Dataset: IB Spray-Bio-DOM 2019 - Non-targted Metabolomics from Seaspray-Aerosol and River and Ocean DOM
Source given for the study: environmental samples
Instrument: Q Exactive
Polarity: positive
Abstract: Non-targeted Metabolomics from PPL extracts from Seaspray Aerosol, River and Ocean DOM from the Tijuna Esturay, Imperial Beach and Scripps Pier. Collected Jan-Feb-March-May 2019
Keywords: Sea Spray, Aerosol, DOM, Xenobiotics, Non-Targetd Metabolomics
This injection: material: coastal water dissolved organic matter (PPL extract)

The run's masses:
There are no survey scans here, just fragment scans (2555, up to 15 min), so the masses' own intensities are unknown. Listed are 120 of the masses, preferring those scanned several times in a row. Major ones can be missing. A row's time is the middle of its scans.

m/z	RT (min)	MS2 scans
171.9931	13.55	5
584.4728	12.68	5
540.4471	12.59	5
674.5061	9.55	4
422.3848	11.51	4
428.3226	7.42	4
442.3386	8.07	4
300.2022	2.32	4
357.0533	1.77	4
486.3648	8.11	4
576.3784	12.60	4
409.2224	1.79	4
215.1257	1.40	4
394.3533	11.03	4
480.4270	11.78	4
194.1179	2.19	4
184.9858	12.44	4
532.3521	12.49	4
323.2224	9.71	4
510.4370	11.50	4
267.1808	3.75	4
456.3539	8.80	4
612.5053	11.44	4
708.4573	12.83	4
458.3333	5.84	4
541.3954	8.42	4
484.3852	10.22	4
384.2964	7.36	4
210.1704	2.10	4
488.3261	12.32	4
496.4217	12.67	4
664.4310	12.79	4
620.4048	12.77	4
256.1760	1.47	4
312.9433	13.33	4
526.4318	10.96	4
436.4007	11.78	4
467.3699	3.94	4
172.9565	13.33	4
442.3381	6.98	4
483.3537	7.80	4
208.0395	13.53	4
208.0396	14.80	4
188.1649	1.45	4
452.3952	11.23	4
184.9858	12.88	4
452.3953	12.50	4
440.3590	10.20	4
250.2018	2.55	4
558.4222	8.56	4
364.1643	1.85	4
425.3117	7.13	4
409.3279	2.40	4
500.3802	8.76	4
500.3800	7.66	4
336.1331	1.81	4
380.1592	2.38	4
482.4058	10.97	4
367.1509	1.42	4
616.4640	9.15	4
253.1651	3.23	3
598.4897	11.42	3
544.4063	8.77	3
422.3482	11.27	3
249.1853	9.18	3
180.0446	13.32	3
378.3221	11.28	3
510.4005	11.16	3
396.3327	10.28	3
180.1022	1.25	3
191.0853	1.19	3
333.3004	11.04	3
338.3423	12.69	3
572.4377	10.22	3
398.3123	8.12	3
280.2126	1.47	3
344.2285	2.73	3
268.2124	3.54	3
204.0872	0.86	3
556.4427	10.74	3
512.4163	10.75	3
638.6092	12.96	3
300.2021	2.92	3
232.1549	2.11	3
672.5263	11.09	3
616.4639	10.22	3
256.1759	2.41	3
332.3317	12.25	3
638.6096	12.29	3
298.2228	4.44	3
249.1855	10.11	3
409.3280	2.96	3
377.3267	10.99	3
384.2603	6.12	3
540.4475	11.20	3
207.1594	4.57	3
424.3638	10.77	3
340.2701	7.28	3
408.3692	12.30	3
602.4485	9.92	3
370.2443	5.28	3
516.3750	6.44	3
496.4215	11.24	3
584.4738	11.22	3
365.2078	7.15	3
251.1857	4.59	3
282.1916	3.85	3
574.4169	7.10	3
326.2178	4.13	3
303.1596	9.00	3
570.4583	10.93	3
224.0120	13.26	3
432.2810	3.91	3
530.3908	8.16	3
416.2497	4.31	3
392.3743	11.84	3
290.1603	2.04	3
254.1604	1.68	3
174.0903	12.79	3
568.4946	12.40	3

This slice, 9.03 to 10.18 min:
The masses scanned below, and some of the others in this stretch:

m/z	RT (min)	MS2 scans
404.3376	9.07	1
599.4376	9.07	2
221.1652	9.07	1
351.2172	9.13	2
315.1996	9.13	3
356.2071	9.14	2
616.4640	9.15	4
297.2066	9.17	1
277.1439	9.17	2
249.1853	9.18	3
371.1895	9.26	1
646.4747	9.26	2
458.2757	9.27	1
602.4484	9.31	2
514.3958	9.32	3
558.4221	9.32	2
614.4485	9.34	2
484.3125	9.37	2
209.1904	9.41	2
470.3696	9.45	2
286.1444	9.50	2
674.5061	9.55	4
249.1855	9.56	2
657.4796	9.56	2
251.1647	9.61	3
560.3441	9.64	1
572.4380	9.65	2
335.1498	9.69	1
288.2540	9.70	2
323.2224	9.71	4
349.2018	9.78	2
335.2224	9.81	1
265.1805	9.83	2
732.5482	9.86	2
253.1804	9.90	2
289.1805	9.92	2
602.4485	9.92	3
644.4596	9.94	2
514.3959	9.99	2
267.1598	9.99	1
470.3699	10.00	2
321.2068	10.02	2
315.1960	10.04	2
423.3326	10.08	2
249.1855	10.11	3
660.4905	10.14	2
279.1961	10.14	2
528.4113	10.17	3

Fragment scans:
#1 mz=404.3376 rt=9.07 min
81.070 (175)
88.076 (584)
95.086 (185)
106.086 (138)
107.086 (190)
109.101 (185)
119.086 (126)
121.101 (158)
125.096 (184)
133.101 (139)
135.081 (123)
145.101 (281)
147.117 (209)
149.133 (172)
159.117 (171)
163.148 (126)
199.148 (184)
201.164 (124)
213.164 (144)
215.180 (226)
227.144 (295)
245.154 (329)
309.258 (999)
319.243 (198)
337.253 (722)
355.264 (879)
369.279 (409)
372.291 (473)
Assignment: The ion is C22H46NO5+. This scan alone may not settle the call.

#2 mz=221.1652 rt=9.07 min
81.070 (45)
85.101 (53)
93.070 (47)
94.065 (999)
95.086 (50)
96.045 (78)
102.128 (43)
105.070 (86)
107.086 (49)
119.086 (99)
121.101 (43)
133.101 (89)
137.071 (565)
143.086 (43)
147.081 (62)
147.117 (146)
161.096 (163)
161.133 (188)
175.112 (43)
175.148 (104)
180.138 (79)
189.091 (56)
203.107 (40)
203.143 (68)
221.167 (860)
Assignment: Likely formula C13H20N2O ([M+H]+, ion C13H21N2O+). Confidence 0.99.
Annotated peaks:
- 81.070: C6H9+
- 85.101: C6H13+
- 93.070: C7H9+
- 94.065: C6H8N+
- 95.086: C7H11+
- 96.045: C5H6NO+
- 102.128: C6H16N+
- 105.070: C8H9+
- 107.086: C8H11+
- 119.086: C9H11+
- 121.101: C9H13+
- 137.071: C7H9N2O+ (C6H12 lost)
- 143.086: C11H11+
- 147.081: C10H11O+ (C3H10N2 lost)
- 147.117: C11H15+ (C2H6N2O lost)
- 161.096: C11H13O+ (C2H8N2 lost)
- 161.133: C12H17+ (CH4N2O lost)
- 175.112: C12H15O+ (CH6N2 lost)
- 180.138: C11H18NO+ (C2H3N lost)
- 221.167: precursor

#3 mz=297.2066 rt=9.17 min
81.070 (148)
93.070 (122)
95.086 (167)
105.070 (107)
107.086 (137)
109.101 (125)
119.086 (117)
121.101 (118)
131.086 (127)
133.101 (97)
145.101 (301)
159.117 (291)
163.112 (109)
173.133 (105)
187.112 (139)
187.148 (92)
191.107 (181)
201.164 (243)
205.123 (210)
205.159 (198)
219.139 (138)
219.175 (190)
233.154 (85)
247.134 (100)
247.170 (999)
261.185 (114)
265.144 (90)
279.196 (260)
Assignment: The ion is C17H29O4+. Confidence 1.00.
Annotated peaks:
- 81.070: C6H9+
- 93.070: C7H9+
- 95.086: C7H11+
- 105.070: C8H9+
- 107.086: C8H11+
- 109.101: C8H13+
- 119.086: C9H11+
- 121.101: C9H13+
- 131.086: C10H11+
- 145.101: C11H13+
- 159.117: C12H15+
- 163.112: C11H15O+
- 187.148: C14H19+
- 201.164: C15H21+
- 205.159: C14H21O+ (C3H8O3 lost)
- 219.139: C14H19O2+
- 219.175: C15H23O+ (C2H6O3 lost)
- 233.154: C15H21O2+
- 247.170: C16H23O2+
- 261.185: C17H25O2+ (2 H2O lost)
- 279.196: C17H27O3+ (H2O lost)

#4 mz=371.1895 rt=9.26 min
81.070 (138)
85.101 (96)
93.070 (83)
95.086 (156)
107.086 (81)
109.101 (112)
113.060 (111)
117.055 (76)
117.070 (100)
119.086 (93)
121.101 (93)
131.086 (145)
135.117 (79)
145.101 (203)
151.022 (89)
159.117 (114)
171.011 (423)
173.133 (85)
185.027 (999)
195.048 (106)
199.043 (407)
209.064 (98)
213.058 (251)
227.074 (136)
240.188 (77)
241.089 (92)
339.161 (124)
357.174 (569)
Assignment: Likely formula C19H30O5S ([M+H]+, ion C19H31O5S+). Confidence 0.99. Likely class: Benzene and substituted derivatives.
Annotated peaks:
- 81.070: C6H9+
- 85.101: C6H13+
- 93.070: C7H9+
- 95.086: C7H11+
- 107.086: C8H11+
- 109.101: C8H13+
- 113.060: C6H9O2+
- 117.055: C5H9O3+
- 117.070: C9H9+
- 119.086: C9H11+
- 121.101: C9H13+
- 131.086: C10H11+
- 135.117: C10H15+
- 145.101: C11H13+
- 151.022: C8H7OS+
- 159.117: C12H15+
- 171.011: C7H7O3S+
- 173.133: C13H17+
- 185.027: C8H9O3S+
- 195.048: C10H11O2S+
- 199.043: C9H11O3S+
- 209.064: C11H13O2S+
- 213.058: C10H13O3S+
- 227.074: C11H15O3S+
- 241.089: C12H17O3S+
- 357.174: C18H29O5S+ (CH2 lost)

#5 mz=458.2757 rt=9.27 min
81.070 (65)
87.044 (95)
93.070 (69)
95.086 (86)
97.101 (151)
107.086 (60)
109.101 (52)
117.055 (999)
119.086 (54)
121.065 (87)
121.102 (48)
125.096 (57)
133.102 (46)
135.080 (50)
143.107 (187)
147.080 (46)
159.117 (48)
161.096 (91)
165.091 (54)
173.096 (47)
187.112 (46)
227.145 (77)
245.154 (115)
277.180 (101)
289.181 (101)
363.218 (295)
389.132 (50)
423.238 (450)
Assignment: Likely formula C23H36O8 ([M+NH4]+, ion C23H40NO8+). Confidence 0.96.
Annotated peaks:
- 81.070: C6H9+
- 87.044: C4H7O2+
- 93.070: C7H9+
- 95.086: C7H11+
- 97.101: C7H13+
- 107.086: C8H11+
- 109.101: C8H13+
- 117.055: C5H9O3+
- 119.086: C9H11+
- 121.065: C8H9O+
- 121.102: C9H13+
- 125.096: C8H13O+
- 135.080: C9H11O+
- 143.107: C8H15O2+
- 147.080: C10H11O+
- 159.117: C12H15+
- 161.096: C11H13O+
- 165.091: C10H13O2+
- 173.096: C12H13O+
- 187.112: C13H15O+
- 245.154: C16H21O2+
- 277.180: C17H25O3+
- 363.218: C21H31O5+
- 423.238: C23H35O7+ (H2O + NH3 lost)

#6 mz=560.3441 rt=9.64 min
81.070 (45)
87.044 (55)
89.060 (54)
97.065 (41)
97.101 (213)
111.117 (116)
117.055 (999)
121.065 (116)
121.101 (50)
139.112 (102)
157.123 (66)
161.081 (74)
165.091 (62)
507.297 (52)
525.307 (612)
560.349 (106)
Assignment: Likely formula C28H46O10 ([M+NH4]+, ion C28H50NO10+). Confidence 0.99.
Annotated peaks:
- 81.070: C6H9+
- 87.044: C4H7O2+
- 89.060: C4H9O2+
- 97.065: C6H9O+
- 97.101: C7H13+
- 111.117: C8H15+
- 117.055: C5H9O3+
- 121.065: C8H9O+
- 121.101: C9H13+
- 139.112: C9H15O+
- 157.123: C9H17O2+
- 161.081: C7H13O4+
- 165.091: C10H13O2+
- 507.297: C28H43O8+ (2 H2O + NH3 lost)
- 525.307: C28H45O9+ (H2O + NH3 lost)
- 560.349: precursor

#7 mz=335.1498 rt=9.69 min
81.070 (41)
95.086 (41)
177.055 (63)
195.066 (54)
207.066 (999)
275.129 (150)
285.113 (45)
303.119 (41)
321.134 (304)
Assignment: [M+H]+ of C18H22O6; probably COC(=O)CCC(C)=CCc1c(O)c2c(c(C)c1OC)COC2=O or a near isomer. Confidence 0.77. Likely class: Isocoumarans.
Possible structures for C18H22O6 [M+H]+ (probability):
- COC(=O)CCC(C)=CCc1c(O)c2c(c(C)c1OC)COC2=O (0.10)
- other (0.90)
Annotated peaks:
- 81.070: C6H9+
- 95.086: C7H11+
- 177.055: C10H9O3+
- 195.066: C10H11O4+
- 207.066: C11H11O4+
- 275.129: C16H19O4+ (C2H4O2 lost)
- 285.113: C17H17O4+
- 321.134: C17H21O6+ (CH2 lost)

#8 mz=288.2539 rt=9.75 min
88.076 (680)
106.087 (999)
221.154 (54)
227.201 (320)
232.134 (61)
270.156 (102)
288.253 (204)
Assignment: C16H33NO3, seen as [M+H]+. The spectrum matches Lauryl diethanolamide, CCCCCCCCCCCC(=O)N(CCO)CCO (MSI level 2). Chain, branch and double-bond positions are not determined. (Lipids and lipid-like molecules / Fatty Acyls).
Annotated peaks:
- 88.076: C4H10NO+
- 106.087: C4H12NO2+
- 227.201: C14H27O2+ (C2H7NO lost)
- 288.253: precursor

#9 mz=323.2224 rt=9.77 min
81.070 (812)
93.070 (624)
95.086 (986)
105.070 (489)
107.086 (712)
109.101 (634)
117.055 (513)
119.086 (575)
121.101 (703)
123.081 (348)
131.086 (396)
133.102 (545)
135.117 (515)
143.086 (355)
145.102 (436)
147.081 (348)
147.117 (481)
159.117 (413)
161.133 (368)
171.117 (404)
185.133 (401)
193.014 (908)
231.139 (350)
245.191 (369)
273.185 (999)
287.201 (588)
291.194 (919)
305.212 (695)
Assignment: The ion is C19H31O4+. Confidence 1.00.
Annotated peaks:
- 81.070: C6H9+
- 93.070: C7H9+
- 95.086: C7H11+
- 105.070: C8H9+
- 107.086: C8H11+
- 109.101: C8H13+
- 117.055: C5H9O3+
- 119.086: C9H11+
- 121.101: C9H13+
- 123.081: C8H11O+
- 131.086: C10H11+
- 135.117: C10H15+
- 143.086: C11H11+
- 145.102: C11H13+
- 147.081: C10H11O+
- 147.117: C11H15+
- 159.117: C12H15+
- 161.133: C12H17+
- 171.117: C13H15+
- 245.191: C17H25O+ (C2H6O3 lost)
- 273.185: C18H25O2+
- 287.201: C19H27O2+ (2 H2O lost)
- 305.212: C19H29O3+ (H2O lost)

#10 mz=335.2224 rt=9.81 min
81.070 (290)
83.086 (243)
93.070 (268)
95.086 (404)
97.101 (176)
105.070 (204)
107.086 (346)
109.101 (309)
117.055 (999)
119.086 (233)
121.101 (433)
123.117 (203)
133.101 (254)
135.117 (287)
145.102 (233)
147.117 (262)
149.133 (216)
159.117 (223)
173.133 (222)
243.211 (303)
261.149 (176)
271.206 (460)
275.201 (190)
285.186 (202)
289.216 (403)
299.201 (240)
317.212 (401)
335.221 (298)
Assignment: The ion is C20H31O4+. Confidence 1.00.
Annotated peaks:
- 81.070: C6H9+
- 83.086: C6H11+
- 93.070: C7H9+
- 95.086: C7H11+
- 97.101: C7H13+
- 105.070: C8H9+
- 107.086: C8H11+
- 109.101: C8H13+
- 117.055: C5H9O3+
- 119.086: C9H11+
- 121.101: C9H13+
- 123.117: C9H15+
- 135.117: C10H15+
- 145.102: C11H13+
- 147.117: C11H15+
- 149.133: C11H17+
- 159.117: C12H15+
- 173.133: C13H17+
- 243.211: C18H27+ (C2H4O4 lost)
- 261.149: C16H21O3+ (C4H10O lost)
- 271.206: C19H27O+ (CH2O2 + H2O lost)
- 275.201: C18H27O2+ (C2H4O2 lost)
- 285.186: C19H25O2+
- 289.216: C19H29O2+ (CH2O2 lost)
- 299.201: C20H27O2+ (2 H2O lost)
- 317.212: C20H29O3+ (H2O lost)
- 335.221: precursor

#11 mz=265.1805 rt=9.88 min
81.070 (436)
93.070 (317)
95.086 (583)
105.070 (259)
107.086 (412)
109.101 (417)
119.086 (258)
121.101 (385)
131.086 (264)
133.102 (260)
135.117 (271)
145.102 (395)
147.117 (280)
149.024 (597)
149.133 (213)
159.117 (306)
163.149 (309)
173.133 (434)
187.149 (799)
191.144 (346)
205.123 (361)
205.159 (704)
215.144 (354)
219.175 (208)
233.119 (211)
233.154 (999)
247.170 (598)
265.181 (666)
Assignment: The ion is C16H25O3+. Confidence 1.00.
Annotated peaks:
- 81.070: C6H9+
- 93.070: C7H9+
- 95.086: C7H11+
- 105.070: C8H9+
- 107.086: C8H11+
- 109.101: C8H13+
- 119.086: C9H11+
- 121.101: C9H13+
- 131.086: C10H11+
- 135.117: C10H15+
- 145.102: C11H13+
- 147.117: C11H15+
- 149.133: C11H17+
- 159.117: C12H15+
- 163.149: C12H19+
- 173.133: C13H17+ (C3H8O3 lost)
- 187.149: C14H19+ (C2H6O3 lost)
- 191.144: C13H19O+ (C3H6O2 lost)
- 205.123: C13H17O2+ (C3H8O lost)
- 205.159: C14H21O+ (C2H4O2 lost)
- 215.144: C15H19O+
- 219.175: C15H23O+ (CH2O2 lost)
- 233.154: C15H21O2+ (CH4O lost)
- 247.170: C16H23O2+ (H2O lost)
- 265.181: precursor

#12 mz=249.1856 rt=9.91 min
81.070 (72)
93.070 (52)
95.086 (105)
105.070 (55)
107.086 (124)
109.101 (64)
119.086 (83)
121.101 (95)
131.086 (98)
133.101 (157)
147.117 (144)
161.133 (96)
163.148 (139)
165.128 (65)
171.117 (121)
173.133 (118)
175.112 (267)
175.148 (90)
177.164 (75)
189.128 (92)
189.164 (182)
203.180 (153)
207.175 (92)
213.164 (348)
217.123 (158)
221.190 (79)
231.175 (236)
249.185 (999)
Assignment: The ion is C16H25O2+. Confidence 1.00.
Annotated peaks:
- 81.070: C6H9+
- 93.070: C7H9+
- 95.086: C7H11+
- 105.070: C8H9+
- 107.086: C8H11+
- 109.101: C8H13+
- 119.086: C9H11+
- 121.101: C9H13+
- 131.086: C10H11+
- 147.117: C11H15+
- 161.133: C12H17+ (C4H8O2 lost)
- 163.148: C12H19+ (C4H6O2 lost)
- 165.128: C11H17O+ (C5H8O lost)
- 171.117: C13H15+
- 173.133: C13H17+ (C3H8O2 lost)
- 175.112: C12H15O+ (C4H10O lost)
- 175.148: C13H19+ (C3H6O2 lost)
- 177.164: C13H21+ (C3H4O2 lost)
- 189.128: C13H17O+ (C3H8O lost)
- 189.164: C14H21+ (C2H4O2 lost)
- 203.180: C15H23+ (CH2O2 lost)
- 207.175: C14H23O+ (C2H2O lost)
- 213.164: C16H21+ (2 H2O lost)
- 221.190: C15H25O+ (CO lost)
- 231.175: C16H23O+ (H2O lost)
- 249.185: precursor

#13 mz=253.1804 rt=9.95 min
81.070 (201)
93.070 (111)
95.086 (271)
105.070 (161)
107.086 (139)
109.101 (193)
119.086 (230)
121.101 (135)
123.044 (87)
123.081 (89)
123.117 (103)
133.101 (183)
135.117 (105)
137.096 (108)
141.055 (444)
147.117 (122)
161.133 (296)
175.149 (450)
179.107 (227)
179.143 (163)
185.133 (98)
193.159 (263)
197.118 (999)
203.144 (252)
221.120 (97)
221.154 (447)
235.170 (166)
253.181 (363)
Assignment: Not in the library, but it fragments like Methyl jasmonate (CCC=CCC1C(=O)CCC1CC(=O)OC) offset by +28.0313 = +C2H4. (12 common, 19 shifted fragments) Ion C15H25O3+, neutral C15H24O3. The link is tentative.
Annotated peaks:
- 81.070: C6H9+
- 93.070: C7H9+
- 95.086: C7H11+
- 105.070: C8H9+
- 107.086: C8H11+
- 109.101: C8H13+
- 119.086: C9H11+
- 121.101: C9H13+
- 123.081: C8H11O+
- 123.117: C9H15+
- 135.117: C10H15+
- 137.096: C9H13O+
- 147.117: C11H15+
- 161.133: C12H17+ (C3H8O3 lost)
- 175.149: C13H19+ (C2H6O3 lost)
- 179.107: C11H15O2+ (C4H10O lost)
- 179.143: C12H19O+ (C3H6O2 lost)
- 193.159: C13H21O+ (C2H4O2 lost)
- 197.118: C11H17O3+ (C4H8 lost)
- 203.144: C14H19O+
- 221.154: C14H21O2+ (CH4O lost)
- 235.170: C15H23O2+ (H2O lost)
- 253.181: precursor

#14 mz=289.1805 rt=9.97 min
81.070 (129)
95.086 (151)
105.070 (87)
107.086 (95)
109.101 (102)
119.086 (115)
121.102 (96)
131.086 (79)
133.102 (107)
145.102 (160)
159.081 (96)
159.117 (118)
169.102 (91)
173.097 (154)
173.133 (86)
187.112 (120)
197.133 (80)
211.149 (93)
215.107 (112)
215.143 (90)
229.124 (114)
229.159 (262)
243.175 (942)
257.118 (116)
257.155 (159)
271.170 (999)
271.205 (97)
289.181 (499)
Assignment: The ion is C18H25O3+. Confidence 0.99.
Annotated peaks:
- 81.070: C6H9+
- 95.086: C7H11+
- 105.070: C8H9+
- 107.086: C8H11+
- 109.101: C8H13+
- 119.086: C9H11+
- 121.102: C9H13+
- 131.086: C10H11+
- 145.102: C11H13+
- 159.081: C11H11O+
- 159.117: C12H15+
- 169.102: C13H13+
- 173.097: C12H13O+
- 173.133: C13H17+
- 187.112: C13H15O+
- 197.133: C15H17+ (C3H8O3 lost)
- 211.149: C16H19+ (C2H6O3 lost)
- 215.107: C14H15O2+ (C4H10O lost)
- 215.143: C15H19O+ (C3H6O2 lost)
- 229.159: C16H21O+ (C2H4O2 lost)
- 243.175: C17H23O+ (CH2O2 lost)
- 257.155: C17H21O2+ (CH4O lost)
- 271.170: C18H23O2+ (H2O lost)
- 289.181: precursor

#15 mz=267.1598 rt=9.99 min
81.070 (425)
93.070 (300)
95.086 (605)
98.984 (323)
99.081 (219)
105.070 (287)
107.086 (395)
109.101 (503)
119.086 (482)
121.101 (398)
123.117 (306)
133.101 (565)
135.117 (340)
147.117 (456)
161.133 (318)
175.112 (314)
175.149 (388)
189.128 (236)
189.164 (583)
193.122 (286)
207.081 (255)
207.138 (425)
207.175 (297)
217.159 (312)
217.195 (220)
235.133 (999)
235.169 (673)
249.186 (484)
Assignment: The ion is C15H23O4+. Confidence 1.00.
Annotated peaks:
- 81.070: C6H9+
- 93.070: C7H9+
- 95.086: C7H11+
- 99.081: C6H11O+
- 105.070: C8H9+
- 107.086: C8H11+
- 109.101: C8H13+
- 119.086: C9H11+
- 121.101: C9H13+
- 123.117: C9H15+
- 135.117: C10H15+
- 147.117: C11H15+
- 161.133: C12H17+
- 175.112: C12H15O+ (C3H8O3 lost)
- 175.149: C13H19+ (C2H4O4 lost)
- 189.128: C13H17O+ (C2H6O3 lost)
- 189.164: C14H21+ (CH2O4 lost)
- 193.122: C12H17O2+ (C3H6O2 lost)
- 207.138: C13H19O2+ (C2H4O2 lost)
- 235.133: C14H19O3+ (CH4O lost)

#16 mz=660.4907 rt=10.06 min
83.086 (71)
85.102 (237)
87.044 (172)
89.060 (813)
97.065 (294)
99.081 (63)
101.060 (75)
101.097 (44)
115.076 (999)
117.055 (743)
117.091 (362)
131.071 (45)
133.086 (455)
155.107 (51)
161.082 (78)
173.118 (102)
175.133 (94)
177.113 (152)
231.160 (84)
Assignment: Likely formula C32H66O12 ([M+NH4]+, ion C32H70NO12+). Confidence 0.99. Likely class: Organooxygen compounds.
Annotated peaks:
- 83.086: C6H11+
- 85.102: C6H13+
- 87.044: C4H7O2+
- 89.060: C4H9O2+
- 97.065: C6H9O+
- 99.081: C6H11O+
- 101.060: C5H9O2+
- 101.097: C6H13O+
- 115.076: C6H11O2+
- 117.055: C5H9O3+
- 117.091: C6H13O2+
- 131.071: C6H11O3+
- 155.107: C9H15O2+
- 161.082: C7H13O4+
- 173.118: C9H17O3+
- 175.133: C9H19O3+
- 177.113: C8H17O4+
- 231.160: C12H23O4+

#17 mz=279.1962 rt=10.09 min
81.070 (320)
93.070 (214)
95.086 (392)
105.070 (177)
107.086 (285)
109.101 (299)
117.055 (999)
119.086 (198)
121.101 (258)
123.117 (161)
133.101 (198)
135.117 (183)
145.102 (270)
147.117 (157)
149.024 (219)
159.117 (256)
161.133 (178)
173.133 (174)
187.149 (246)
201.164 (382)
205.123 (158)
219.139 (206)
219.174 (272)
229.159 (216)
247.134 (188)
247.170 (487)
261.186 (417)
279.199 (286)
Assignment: The ion is C17H27O3+. Confidence 1.00.
Annotated peaks:
- 81.070: C6H9+
- 93.070: C7H9+
- 95.086: C7H11+
- 105.070: C8H9+
- 107.086: C8H11+
- 109.101: C8H13+
- 117.055: C5H9O3+
- 119.086: C9H11+
- 121.101: C9H13+
- 123.117: C9H15+
- 135.117: C10H15+
- 145.102: C11H13+
- 147.117: C11H15+
- 159.117: C12H15+
- 161.133: C12H17+
- 173.133: C13H17+
- 187.149: C14H19+ (C3H8O3 lost)
- 201.164: C15H21+ (C2H6O3 lost)
- 205.123: C13H17O2+ (C4H10O lost)
- 219.139: C14H19O2+ (C3H8O lost)
- 219.174: C15H23O+ (C2H4O2 lost)
- 229.159: C16H21O+
- 247.170: C16H23O2+ (CH4O lost)
- 261.186: C17H25O2+ (H2O lost)
- 279.199: precursor

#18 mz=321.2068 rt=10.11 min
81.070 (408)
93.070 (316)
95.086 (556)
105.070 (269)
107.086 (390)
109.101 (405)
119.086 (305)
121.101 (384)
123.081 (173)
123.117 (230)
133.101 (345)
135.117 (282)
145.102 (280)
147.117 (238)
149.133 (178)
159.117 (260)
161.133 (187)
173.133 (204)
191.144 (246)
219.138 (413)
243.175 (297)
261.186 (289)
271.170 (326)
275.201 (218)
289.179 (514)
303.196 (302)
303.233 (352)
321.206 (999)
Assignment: The ion is C19H29O4+. Confidence 1.00.
Annotated peaks:
- 81.070: C6H9+
- 93.070: C7H9+
- 95.086: C7H11+
- 105.070: C8H9+
- 107.086: C8H11+
- 109.101: C8H13+
- 119.086: C9H11+
- 121.101: C9H13+
- 123.081: C8H11O+
- 123.117: C9H15+
- 135.117: C10H15+
- 145.102: C11H13+
- 147.117: C11H15+
- 149.133: C11H17+
- 159.117: C12H15+
- 161.133: C12H17+
- 173.133: C13H17+
- 191.144: C13H19O+
- 219.138: C14H19O2+
- 243.175: C17H23O+ (C2H6O3 lost)
- 261.186: C17H25O2+ (C2H4O2 lost)
- 271.170: C18H23O2+
- 275.201: C18H27O2+ (CH2O2 lost)
- 289.179: C18H25O3+ (CH4O lost)
- 303.196: C19H27O3+ (H2O lost)
- 321.206: precursor

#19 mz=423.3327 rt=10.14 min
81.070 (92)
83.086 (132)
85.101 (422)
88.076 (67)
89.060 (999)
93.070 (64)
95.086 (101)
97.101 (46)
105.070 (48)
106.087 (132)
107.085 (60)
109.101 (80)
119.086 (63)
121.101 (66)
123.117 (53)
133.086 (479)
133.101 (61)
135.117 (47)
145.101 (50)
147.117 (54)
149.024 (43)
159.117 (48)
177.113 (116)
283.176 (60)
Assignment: [M+H]+ of C22H46O7; a weak lead is CCCCCCCCCCOCCOCCOCCOCCOCCOCCO or something close to it. Confidence 0.56. Likely class: Organooxygen compounds.
Annotated peaks:
- 81.070: C6H9+
- 83.086: C6H11+
- 85.101: C6H13+
- 89.060: C4H9O2+
- 93.070: C7H9+
- 95.086: C7H11+
- 97.101: C7H13+
- 105.070: C8H9+
- 107.085: C8H11+
- 109.101: C8H13+
- 119.086: C9H11+
- 121.101: C9H13+
- 123.117: C9H15+
- 135.117: C10H15+
- 145.101: C11H13+
- 147.117: C11H15+
- 159.117: C12H15+
- 177.113: C8H17O4+
- 283.176: C12H27O7+

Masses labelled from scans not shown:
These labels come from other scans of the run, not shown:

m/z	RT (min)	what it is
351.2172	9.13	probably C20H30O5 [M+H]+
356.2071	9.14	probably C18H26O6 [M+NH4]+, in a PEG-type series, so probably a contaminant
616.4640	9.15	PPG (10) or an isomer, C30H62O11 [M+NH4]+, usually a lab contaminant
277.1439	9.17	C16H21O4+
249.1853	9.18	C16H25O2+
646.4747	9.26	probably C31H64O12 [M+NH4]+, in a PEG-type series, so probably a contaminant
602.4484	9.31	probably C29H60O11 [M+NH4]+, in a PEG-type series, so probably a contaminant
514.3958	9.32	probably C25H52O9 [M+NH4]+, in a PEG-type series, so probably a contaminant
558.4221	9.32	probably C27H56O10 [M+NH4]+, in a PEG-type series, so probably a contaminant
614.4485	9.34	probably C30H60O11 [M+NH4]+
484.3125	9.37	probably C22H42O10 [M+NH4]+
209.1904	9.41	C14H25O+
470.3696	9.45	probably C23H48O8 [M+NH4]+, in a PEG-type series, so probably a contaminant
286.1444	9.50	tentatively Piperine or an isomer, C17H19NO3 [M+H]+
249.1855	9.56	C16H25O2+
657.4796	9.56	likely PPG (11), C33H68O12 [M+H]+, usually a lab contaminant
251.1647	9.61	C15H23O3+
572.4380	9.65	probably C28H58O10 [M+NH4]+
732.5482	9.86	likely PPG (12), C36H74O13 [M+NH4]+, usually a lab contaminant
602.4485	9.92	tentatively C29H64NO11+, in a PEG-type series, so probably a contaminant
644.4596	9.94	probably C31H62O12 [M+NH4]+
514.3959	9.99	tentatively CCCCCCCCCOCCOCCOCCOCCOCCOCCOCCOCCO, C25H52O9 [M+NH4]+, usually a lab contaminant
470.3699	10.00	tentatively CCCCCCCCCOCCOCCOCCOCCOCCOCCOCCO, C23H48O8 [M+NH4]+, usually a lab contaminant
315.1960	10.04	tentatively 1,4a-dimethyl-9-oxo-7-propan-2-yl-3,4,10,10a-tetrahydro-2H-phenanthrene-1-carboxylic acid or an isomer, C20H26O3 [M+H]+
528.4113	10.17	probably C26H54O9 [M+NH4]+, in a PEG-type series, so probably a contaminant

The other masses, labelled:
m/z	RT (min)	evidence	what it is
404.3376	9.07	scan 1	probably C22H46NO5+
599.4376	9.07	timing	probably [M+H]+ of the molecule that gives 616.4640 (PPG (10) or an isomer), usually a lab contaminant
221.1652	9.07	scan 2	probably C13H20N2O [M+H]+
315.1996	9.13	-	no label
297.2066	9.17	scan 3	C17H29O4+
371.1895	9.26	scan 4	probably C19H30O5S [M+H]+
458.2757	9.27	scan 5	probably C23H36O8 [M+NH4]+
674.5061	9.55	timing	probably [M+NH4]+ of the molecule that gives 657.4796 (likely PPG (11)), usually a lab contaminant
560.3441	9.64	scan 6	probably C28H46O10 [M+NH4]+
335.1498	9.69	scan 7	likely COC(=O)CCC(C)=CCc1c(O)c2c(c(C)c1OC)COC2=O or an isomer, C18H22O6 [M+H]+
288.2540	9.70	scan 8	putatively Lauryl diethanolamide or an isomer, C16H33NO3 [M+H]+, usually a lab contaminant
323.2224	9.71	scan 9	C19H31O4+
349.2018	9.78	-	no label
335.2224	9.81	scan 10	C20H31O4+
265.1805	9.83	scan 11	C16H25O3+
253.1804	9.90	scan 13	C15H25O3+
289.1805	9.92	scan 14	C18H25O3+
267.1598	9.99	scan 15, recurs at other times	C15H23O4+ (perhaps background, or a peak's tail)
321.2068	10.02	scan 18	C19H29O4+
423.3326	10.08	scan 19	tentatively CCCCCCCCCCOCCOCCOCCOCCOCCOCCO or an isomer, C22H46O7 [M+H]+, usually a lab contaminant
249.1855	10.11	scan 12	C16H25O2+
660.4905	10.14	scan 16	probably C32H66O12 [M+NH4]+, in a PEG-type series, so probably a contaminant
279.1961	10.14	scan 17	C17H27O3+

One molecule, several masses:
- At 9.15 min, 2 masses probably come from one molecule, PPG (10) or an isomer (C30H62O11), usually a lab contaminant: 616.4640 [M+NH4]+ and 599.4376 [M+H]+.
- At 9.56 min, 2 masses probably come from one molecule, likely PPG (11) (C33H68O12), usually a lab contaminant: 657.4796 [M+H]+ and 674.5061 [M+NH4]+.